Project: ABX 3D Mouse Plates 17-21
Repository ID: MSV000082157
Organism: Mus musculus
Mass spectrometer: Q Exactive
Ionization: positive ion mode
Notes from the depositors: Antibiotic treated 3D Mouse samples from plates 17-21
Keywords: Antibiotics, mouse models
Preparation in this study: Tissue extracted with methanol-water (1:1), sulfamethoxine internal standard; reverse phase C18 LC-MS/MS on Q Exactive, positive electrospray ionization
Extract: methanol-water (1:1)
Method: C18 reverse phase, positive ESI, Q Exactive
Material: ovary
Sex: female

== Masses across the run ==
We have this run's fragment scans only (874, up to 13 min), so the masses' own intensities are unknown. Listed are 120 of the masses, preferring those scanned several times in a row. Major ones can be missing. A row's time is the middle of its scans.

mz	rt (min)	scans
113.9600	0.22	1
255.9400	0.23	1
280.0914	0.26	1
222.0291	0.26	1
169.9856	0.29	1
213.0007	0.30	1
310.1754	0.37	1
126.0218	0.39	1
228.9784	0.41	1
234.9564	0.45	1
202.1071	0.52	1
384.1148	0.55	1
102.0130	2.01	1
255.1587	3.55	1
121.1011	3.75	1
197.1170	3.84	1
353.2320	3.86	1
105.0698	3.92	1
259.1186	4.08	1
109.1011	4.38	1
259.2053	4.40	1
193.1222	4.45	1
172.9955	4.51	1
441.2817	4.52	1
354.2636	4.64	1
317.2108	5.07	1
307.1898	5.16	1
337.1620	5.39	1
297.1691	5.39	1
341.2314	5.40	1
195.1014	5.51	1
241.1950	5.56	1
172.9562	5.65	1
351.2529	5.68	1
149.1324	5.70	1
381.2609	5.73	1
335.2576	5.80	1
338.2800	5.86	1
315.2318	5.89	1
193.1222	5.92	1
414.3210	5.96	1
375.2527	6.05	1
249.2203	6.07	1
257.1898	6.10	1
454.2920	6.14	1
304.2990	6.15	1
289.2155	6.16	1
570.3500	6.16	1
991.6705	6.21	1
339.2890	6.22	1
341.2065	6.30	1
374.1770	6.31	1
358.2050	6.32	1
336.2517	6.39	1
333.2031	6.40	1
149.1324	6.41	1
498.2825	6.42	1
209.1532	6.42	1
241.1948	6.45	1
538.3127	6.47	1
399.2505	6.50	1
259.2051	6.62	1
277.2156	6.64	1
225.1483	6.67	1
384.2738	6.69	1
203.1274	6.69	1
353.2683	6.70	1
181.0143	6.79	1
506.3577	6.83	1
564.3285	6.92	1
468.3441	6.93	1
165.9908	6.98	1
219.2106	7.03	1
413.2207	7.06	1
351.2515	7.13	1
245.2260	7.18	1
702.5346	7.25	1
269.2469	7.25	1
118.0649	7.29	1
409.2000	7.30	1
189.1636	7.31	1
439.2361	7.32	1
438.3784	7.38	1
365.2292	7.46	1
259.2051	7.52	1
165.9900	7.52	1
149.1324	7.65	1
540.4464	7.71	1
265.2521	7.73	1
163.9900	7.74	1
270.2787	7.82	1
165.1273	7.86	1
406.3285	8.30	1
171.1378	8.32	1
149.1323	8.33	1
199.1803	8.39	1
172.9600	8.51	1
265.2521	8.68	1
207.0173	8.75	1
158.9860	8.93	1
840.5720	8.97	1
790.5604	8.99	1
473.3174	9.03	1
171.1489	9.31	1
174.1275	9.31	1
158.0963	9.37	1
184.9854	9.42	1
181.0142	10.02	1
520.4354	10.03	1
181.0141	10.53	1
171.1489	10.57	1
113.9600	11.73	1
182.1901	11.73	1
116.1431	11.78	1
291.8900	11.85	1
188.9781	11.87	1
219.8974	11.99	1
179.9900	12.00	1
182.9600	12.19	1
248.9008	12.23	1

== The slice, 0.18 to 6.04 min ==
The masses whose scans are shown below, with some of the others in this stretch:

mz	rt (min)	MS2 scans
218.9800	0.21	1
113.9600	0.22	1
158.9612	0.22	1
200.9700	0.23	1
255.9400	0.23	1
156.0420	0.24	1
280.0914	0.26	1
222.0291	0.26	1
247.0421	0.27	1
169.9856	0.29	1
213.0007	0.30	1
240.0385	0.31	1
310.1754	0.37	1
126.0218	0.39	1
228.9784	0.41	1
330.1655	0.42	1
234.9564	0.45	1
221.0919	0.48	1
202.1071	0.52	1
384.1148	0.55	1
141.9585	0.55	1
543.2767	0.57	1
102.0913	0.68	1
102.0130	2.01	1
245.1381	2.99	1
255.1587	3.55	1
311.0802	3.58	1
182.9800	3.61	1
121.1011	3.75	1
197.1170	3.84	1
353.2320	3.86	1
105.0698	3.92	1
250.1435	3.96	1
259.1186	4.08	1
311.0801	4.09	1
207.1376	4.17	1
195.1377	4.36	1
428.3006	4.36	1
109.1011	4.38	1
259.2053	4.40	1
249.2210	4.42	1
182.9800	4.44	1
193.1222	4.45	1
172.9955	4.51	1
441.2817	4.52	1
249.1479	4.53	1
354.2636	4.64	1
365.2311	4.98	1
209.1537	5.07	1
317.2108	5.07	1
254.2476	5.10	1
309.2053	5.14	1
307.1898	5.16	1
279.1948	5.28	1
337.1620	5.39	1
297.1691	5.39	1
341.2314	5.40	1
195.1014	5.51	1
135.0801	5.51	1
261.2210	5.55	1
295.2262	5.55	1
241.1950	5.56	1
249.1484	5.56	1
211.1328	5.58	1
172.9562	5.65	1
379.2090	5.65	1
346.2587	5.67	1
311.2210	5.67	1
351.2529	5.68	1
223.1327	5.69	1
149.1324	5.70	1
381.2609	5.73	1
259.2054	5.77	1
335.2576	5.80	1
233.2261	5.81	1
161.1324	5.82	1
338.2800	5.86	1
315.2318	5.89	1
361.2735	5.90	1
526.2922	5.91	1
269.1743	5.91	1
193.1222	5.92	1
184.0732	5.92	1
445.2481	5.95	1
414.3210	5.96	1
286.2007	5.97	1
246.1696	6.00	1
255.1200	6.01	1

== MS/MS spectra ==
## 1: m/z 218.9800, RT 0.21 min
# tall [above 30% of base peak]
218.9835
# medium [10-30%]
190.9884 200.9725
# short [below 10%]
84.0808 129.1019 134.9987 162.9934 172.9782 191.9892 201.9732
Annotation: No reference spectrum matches. No formula scored well.

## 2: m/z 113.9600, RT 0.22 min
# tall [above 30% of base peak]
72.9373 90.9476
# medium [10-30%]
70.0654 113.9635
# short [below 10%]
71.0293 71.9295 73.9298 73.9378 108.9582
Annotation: Reads as inorganic or metal-containing ion.

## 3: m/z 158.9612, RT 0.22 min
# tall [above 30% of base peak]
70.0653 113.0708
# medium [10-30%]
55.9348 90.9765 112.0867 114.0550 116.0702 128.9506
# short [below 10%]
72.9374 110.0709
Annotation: Probably not a sample metabolite as such: iron adduct ion, FeC3H5NO3+. This scan alone may not settle the call.

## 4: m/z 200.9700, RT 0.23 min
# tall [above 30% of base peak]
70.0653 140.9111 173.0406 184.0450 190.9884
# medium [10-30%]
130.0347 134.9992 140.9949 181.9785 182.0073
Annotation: Reads as inorganic or metal-containing ion. This scan alone may not settle the call.

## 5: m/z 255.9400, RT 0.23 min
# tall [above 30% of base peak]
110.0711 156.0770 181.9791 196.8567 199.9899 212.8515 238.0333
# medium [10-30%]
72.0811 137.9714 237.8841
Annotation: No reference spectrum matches. No formula scored well.

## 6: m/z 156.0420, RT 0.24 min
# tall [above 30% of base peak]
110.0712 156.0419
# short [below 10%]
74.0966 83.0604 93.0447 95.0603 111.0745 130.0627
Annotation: Reads as inorganic or metal-containing ion. This scan alone may not settle the call.

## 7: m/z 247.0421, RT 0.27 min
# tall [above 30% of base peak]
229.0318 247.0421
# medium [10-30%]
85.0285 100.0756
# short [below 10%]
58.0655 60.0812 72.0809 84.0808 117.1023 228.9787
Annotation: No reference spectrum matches. Formula candidates: C5H15N2O5S2+, score 0.20. Neutral losses: H2O to 229.0318. By mass alone: 85.0285 C4H5O2+. Possible markers: 85.0285 (the acylcarnitine marker).

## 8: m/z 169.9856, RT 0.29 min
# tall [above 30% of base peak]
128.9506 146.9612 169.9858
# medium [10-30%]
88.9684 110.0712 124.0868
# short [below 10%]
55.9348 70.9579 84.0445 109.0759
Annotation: Reads as inorganic or metal-containing ion.

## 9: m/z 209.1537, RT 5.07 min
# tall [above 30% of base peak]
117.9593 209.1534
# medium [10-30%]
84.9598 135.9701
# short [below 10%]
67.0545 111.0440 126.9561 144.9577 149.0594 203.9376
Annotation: Ion formula C13H21O2+; adduct and structure open. This scan alone may not settle the call.

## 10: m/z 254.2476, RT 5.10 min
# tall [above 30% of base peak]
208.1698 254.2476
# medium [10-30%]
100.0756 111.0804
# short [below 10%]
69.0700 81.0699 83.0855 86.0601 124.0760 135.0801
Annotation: Ion formula C16H32NO+; adduct and structure open. This scan alone may not settle the call.

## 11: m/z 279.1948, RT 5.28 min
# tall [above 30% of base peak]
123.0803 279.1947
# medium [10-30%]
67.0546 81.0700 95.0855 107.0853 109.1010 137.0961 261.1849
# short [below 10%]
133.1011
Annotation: Ion formula C17H27O3+; adduct and structure open. This scan alone may not settle the call.
Peak formulas, by exact mass: 67.0546 C5H7+; 81.0700 C6H9+; 95.0855 C7H11+; 107.0853 C8H11+; 109.1010 C8H13+; 123.0803 C8H11O+; 133.1011 C10H13+; 137.0961 C9H13O+; 261.1849 C17H25O2+ loss of H2O; 279.1947 C17H27O3+ (precursor)

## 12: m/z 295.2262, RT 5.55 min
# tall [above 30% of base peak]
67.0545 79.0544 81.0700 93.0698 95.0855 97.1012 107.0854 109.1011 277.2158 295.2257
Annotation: Ion formula C18H31O3+; adduct and structure open.
Peak formulas, by exact mass: 67.0545 C5H7+; 79.0544 C6H7+; 81.0700 C6H9+; 93.0698 C7H9+; 95.0855 C7H11+; 97.1012 C7H13+; 107.0854 C8H11+; 109.1011 C8H13+; 277.2158 C18H29O2+ loss of H2O; 295.2257 C18H31O3+ (precursor)

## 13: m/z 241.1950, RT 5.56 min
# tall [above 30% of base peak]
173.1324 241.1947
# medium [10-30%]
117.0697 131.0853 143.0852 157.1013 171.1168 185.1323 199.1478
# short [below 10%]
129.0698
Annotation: Ion formula C18H25+; adduct and structure open.
Peak formulas, by exact mass: 117.0697 C9H9+; 129.0698 C10H9+; 131.0853 C10H11+; 143.0852 C11H11+ loss of C7H14; 157.1013 C12H13+ loss of C6H12; 171.1168 C13H15+ loss of C5H10; 173.1324 C13H17+ loss of C5H8; 185.1323 C14H17+ loss of C4H8; 199.1478 C15H19+ loss of C3H6; 241.1947 C18H25+ (precursor)

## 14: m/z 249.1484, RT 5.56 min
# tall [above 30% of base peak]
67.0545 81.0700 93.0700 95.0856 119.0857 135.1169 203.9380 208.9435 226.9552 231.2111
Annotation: Ion formula C15H21O3+; adduct and structure open.
Peak formulas, by exact mass: 67.0545 C5H7+; 81.0700 C6H9+; 93.0700 C7H9+; 95.0856 C7H11+; 119.0857 C9H11+; 135.1169 C10H15+

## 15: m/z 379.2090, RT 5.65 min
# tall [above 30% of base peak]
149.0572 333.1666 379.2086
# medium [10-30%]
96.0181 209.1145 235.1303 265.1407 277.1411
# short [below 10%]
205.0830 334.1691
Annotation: Likely formula C19H32O6 ([M+Na]+, ion C19H32NaO6+).
Peak formulas, by exact mass: 149.0572 C7H10NaO2+; 205.0830 C10H14NaO3+; 209.1145 C10H18NaO3+; 235.1303 C12H20NaO3+; 265.1407 C13H22NaO4+; 277.1411 C14H22NaO4+; 333.1666 C17H26NaO5+ loss of C2H6O; 379.2086 C19H32NaO6+ (precursor)

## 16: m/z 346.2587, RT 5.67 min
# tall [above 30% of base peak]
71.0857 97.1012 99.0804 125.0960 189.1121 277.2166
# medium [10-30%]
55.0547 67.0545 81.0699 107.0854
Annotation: Ion formula C18H36NO5+; adduct and structure open.
Peak formulas, by exact mass: 55.0547 C4H7+; 67.0545 C5H7+; 71.0857 C5H11+; 81.0699 C6H9+; 97.1012 C7H13+; 99.0804 C6H11O+; 107.0854 C8H11+; 125.0960 C8H13O+; 189.1121 C9H17O4+

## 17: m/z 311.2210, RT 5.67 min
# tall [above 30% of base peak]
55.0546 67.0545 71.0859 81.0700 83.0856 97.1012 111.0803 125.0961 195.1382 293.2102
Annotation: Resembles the [M+H]+ spectrum of FA 18:3;O (m/z 295.2268); the precursor differs by +O. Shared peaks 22, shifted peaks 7. Ion C18H31O4+, neutral C18H30O4. Treat the relationship as a lead only.
Peak formulas, by exact mass: 55.0546 C4H7+; 67.0545 C5H7+; 71.0859 C5H11+; 81.0700 C6H9+; 83.0856 C6H11+; 97.1012 C7H13+; 111.0803 C7H11O+; 125.0961 C8H13O+; 195.1382 C12H19O2+; 293.2102 C18H29O3+ loss of H2O

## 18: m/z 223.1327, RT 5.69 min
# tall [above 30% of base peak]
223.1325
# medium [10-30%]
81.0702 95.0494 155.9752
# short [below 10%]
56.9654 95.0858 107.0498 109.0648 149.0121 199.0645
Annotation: Ion formula C13H19O3+; adduct and structure open.
Peak formulas, by exact mass: 81.0702 C6H9+; 95.0494 C6H7O+; 95.0858 C7H11+; 107.0498 C7H7O+; 109.0648 C7H9O+; 223.1325 C13H19O3+ (precursor)

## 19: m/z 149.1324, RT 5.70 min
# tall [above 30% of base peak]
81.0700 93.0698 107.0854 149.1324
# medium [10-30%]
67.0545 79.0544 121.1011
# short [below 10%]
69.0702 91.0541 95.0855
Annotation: Ion formula C11H17+; adduct and structure open.
Peak formulas, by exact mass: 67.0545 C5H7+ loss of C6H10; 69.0702 C5H9+ loss of C6H8; 79.0544 C6H7+ loss of C5H10; 81.0700 C6H9+ loss of C5H8; 91.0541 C7H7+ loss of C4H10; 93.0698 C7H9+ loss of C4H8; 95.0855 C7H11+ loss of C4H6; 107.0854 C8H11+ loss of C3H6; 121.1011 C9H13+ loss of C2H4; 149.1324 C11H17+ (precursor)

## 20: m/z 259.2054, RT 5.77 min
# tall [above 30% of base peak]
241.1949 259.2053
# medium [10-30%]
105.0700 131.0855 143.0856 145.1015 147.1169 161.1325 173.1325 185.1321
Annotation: Ion formula C18H27O+; adduct and structure open. Class: Fatty Acyls.
Peak formulas, by exact mass: 105.0700 C8H9+; 131.0855 C10H11+; 143.0856 C11H11+; 145.1015 C11H13+; 147.1169 C11H15+; 161.1325 C12H17+ loss of C6H10O; 173.1325 C13H17+ loss of C5H10O; 185.1321 C14H17+ loss of C4H10O; 241.1949 C18H25+ loss of H2O; 259.2053 C18H27O+ (precursor)

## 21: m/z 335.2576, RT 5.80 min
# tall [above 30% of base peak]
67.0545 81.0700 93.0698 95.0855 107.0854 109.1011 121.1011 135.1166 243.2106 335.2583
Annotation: Ion formula C21H35O3+; adduct and structure open.
Peak formulas, by exact mass: 67.0545 C5H7+; 81.0700 C6H9+; 93.0698 C7H9+; 95.0855 C7H11+; 107.0854 C8H11+; 109.1011 C8H13+; 121.1011 C9H13+; 135.1166 C10H15+; 243.2106 C18H27+ loss of C3H8O3; 335.2583 C21H35O3+ (precursor)

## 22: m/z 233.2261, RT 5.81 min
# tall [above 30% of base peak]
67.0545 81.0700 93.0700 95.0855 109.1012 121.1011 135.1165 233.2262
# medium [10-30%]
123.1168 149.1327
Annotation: Ion formula C17H29+; adduct and structure open.
Peak formulas, by exact mass: 67.0545 C5H7+; 81.0700 C6H9+; 93.0700 C7H9+; 95.0855 C7H11+; 109.1012 C8H13+; 121.1011 C9H13+; 123.1168 C9H15+; 135.1165 C10H15+ loss of C7H14; 149.1327 C11H17+ loss of C6H12; 233.2262 C17H29+ (precursor)

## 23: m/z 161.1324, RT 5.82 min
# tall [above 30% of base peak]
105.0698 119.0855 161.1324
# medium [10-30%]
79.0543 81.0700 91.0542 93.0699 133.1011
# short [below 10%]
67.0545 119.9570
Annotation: Ion formula C12H17+; adduct and structure open.
Peak formulas, by exact mass: 67.0545 C5H7+ loss of C7H10; 79.0543 C6H7+ loss of C6H10; 81.0700 C6H9+ loss of C6H8; 91.0542 C7H7+ loss of C5H10; 93.0699 C7H9+ loss of C5H8; 105.0698 C8H9+ loss of C4H8; 119.0855 C9H11+ loss of C3H6; 133.1011 C10H13+ loss of C2H4; 161.1324 C12H17+ (precursor)

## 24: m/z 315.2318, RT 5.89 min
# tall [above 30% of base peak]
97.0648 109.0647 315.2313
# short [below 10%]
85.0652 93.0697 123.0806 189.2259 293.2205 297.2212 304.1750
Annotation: Ion formula C21H31O2+; adduct and structure open. Class: Steroids and steroid derivatives.
Peak formulas, by exact mass: 97.0648 C6H9O+; 109.0647 C7H9O+; 123.0806 C8H11O+; 297.2212 C21H29O+ loss of H2O; 315.2313 C21H31O2+ (precursor)

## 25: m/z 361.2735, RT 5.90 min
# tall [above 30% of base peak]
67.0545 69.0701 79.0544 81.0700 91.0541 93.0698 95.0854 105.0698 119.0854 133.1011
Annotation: Ion formula C23H37O3+; adduct and structure open.
Peak formulas, by exact mass: 67.0545 C5H7+; 69.0701 C5H9+; 79.0544 C6H7+; 81.0700 C6H9+; 91.0541 C7H7+; 93.0698 C7H9+; 95.0854 C7H11+; 105.0698 C8H9+; 119.0854 C9H11+; 133.1011 C10H13+

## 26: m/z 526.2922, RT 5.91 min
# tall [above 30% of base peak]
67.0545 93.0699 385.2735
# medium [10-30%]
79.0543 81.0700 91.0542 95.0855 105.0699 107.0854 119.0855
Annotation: [M+H]+ of LPE 22:6, C27H44NO7P (rule-based lipid annotation). The chain is known only by its carbons and double bonds.
Peak formulas, by exact mass: 67.0545 C5H7+; 79.0543 C6H7+; 81.0700 C6H9+; 91.0542 C7H7+; 93.0699 C7H9+; 95.0855 C7H11+; 105.0699 C8H9+; 107.0854 C8H11+; 119.0855 C9H11+; 385.2735 C25H37O3+

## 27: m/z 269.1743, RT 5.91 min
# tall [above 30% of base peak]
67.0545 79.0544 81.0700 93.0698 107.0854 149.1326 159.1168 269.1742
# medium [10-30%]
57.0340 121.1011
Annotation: Ion formula C15H25O4+; adduct and structure open.
Peak formulas, by exact mass: 57.0340 C3H5O+; 67.0545 C5H7+; 79.0544 C6H7+; 81.0700 C6H9+; 93.0698 C7H9+; 107.0854 C8H11+; 121.1011 C9H13+; 149.1326 C11H17+; 159.1168 C12H15+; 269.1742 C15H25O4+ (precursor)

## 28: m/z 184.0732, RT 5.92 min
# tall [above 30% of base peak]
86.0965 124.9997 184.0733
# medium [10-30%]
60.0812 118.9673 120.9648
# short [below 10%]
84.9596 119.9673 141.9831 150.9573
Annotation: Ion formula C5H15NO4P+; adduct and structure open. Class: Organonitrogen compounds.
Peak formulas, by exact mass: 60.0812 C3H10N+; 86.0965 C5H12N+ loss of H3PO4; 124.9997 C2H6O4P+ loss of C3H9N; 184.0733 C5H15NO4P+ (precursor)

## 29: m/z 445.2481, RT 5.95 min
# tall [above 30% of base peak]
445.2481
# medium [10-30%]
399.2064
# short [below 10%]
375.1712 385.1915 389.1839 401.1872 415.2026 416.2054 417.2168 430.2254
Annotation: Ion formula C28H33N2O3+; adduct and structure open.
Peak formulas, by exact mass: 375.1712 C23H23N2O3+ loss of C5H10; 385.1915 C25H25N2O2+ loss of C3H8O; 399.2064 C26H27N2O2+ loss of C2H6O; 415.2026 C26H27N2O3+ loss of C2H6; 417.2168 C26H29N2O3+ loss of C2H4; 430.2254 C27H30N2O3+•; 445.2481 C28H33N2O3+ (precursor)

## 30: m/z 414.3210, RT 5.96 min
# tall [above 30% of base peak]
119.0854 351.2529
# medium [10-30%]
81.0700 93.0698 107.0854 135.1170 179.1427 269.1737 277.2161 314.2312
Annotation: Ion formula C23H44NO5+; adduct and structure open.
Peak formulas, by exact mass: 81.0700 C6H9+; 93.0698 C7H9+; 107.0854 C8H11+; 119.0854 C9H11+; 135.1170 C10H15+; 179.1427 C12H19O+; 269.1737 C15H25O4+; 314.2312 C17H32NO4+; 351.2529 C21H35O4+

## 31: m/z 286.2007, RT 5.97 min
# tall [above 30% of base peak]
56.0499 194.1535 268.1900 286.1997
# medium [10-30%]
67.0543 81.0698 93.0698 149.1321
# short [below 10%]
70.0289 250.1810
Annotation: Ion formula C15H28NO4+; adduct and structure open.
Peak formulas, by exact mass: 56.0499 C3H6N+; 67.0543 C5H7+; 70.0289 C3H4NO+; 81.0698 C6H9+; 93.0698 C7H9+; 149.1321 C11H17+; 194.1535 C12H20NO+ loss of C3H8O3; 268.1900 C15H26NO3+ loss of H2O; 286.1997 C15H28NO4+ (precursor)

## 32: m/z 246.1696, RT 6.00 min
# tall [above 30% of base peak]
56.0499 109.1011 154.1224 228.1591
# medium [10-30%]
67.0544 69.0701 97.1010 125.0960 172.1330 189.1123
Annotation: Ion formula C12H24NO4+; adduct and structure open.
Peak formulas, by exact mass: 56.0499 C3H6N+; 67.0544 C5H7+; 69.0701 C5H9+; 97.1010 C7H13+; 109.1011 C8H13+; 125.0960 C8H13O+; 154.1224 C9H16NO+ loss of C3H8O3; 172.1330 C9H18NO2+ loss of C3H6O2; 189.1123 C9H17O4+ loss of C3H7N; 228.1591 C12H22NO3+ loss of H2O

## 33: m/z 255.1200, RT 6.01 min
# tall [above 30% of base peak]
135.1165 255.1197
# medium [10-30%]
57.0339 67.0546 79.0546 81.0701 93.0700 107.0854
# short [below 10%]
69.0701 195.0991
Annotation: Ion formula C11H20NaO5+; adduct and structure open. This ion alone may not settle the call.
Peak formulas, by exact mass: 57.0339 C3H5O+; 67.0546 C5H7+; 69.0701 C5H9+; 79.0546 C6H7+; 81.0701 C6H9+; 93.0700 C7H9+; 107.0854 C8H11+; 135.1165 C10H15+; 195.0991 C9H16NaO3+ loss of C2H4O2; 255.1197 C11H20NaO5+ (precursor)

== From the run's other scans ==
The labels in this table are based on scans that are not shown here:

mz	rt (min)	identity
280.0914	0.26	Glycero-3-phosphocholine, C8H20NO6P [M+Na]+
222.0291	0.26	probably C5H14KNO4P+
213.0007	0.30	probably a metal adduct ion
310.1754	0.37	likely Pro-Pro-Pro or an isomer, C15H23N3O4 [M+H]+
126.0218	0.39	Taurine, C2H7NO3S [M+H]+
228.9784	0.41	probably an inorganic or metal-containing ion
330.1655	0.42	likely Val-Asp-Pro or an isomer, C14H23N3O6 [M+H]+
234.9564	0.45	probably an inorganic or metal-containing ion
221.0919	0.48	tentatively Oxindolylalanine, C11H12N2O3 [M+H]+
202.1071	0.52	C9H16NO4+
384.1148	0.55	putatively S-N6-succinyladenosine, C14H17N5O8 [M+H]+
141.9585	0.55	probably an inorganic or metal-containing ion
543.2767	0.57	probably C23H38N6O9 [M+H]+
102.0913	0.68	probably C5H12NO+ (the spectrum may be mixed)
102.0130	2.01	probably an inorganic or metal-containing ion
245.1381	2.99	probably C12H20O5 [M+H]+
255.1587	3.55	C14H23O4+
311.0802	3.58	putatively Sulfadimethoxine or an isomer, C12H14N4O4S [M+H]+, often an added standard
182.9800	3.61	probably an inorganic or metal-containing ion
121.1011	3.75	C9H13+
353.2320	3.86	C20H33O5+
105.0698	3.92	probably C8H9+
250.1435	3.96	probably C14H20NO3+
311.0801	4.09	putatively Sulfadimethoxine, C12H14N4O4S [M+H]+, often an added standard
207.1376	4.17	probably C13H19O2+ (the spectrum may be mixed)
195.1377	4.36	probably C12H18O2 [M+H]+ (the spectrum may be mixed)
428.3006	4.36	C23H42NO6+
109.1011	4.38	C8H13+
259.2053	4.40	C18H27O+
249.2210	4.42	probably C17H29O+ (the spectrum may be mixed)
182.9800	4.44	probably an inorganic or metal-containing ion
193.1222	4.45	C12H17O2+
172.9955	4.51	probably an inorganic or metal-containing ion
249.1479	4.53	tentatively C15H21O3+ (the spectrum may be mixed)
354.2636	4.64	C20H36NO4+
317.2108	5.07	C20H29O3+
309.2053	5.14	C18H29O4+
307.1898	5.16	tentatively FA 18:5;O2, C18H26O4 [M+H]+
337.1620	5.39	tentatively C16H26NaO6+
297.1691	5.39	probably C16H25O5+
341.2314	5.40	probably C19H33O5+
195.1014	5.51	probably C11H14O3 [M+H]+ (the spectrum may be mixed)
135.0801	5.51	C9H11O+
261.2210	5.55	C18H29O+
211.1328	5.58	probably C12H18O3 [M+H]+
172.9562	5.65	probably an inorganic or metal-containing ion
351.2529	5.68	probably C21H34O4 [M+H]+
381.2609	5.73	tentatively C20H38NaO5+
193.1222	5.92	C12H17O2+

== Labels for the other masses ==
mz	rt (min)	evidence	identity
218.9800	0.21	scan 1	no label
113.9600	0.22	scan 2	probably an inorganic or metal-containing ion
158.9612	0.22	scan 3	probably an iron adduct ion
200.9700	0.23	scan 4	probably an inorganic or metal-containing ion
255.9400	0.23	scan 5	no label
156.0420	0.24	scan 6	probably an inorganic or metal-containing ion
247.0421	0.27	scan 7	no label
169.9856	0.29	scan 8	probably an inorganic or metal-containing ion
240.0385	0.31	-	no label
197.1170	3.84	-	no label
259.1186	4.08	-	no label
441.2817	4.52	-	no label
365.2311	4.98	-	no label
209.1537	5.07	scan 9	probably C13H21O2+
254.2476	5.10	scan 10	probably C16H32NO+
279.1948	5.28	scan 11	probably C17H27O3+
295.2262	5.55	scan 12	C18H31O3+
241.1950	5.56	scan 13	C18H25+
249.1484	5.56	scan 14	C15H21O3+
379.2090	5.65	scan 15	probably C19H32O6 [M+Na]+
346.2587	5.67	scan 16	C18H36NO5+
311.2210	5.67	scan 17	probably C18H30O4 [M+H]+
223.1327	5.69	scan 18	C13H19O3+
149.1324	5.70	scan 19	C11H17+
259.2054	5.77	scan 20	C18H27O+
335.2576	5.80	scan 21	C21H35O3+
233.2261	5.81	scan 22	C17H29+
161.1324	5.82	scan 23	C12H17+
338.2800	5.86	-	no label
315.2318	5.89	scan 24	C21H31O2+
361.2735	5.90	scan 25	C23H37O3+
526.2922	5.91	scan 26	LPE 22:6, C27H44NO7P [M+H]+
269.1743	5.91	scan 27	C15H25O4+
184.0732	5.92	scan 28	C5H15NO4P+
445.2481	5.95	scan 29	C28H33N2O3+
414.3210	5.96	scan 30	C23H44NO5+
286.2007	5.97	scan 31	C15H28NO4+
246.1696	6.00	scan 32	C12H24NO4+
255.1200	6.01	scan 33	probably C11H20NaO5+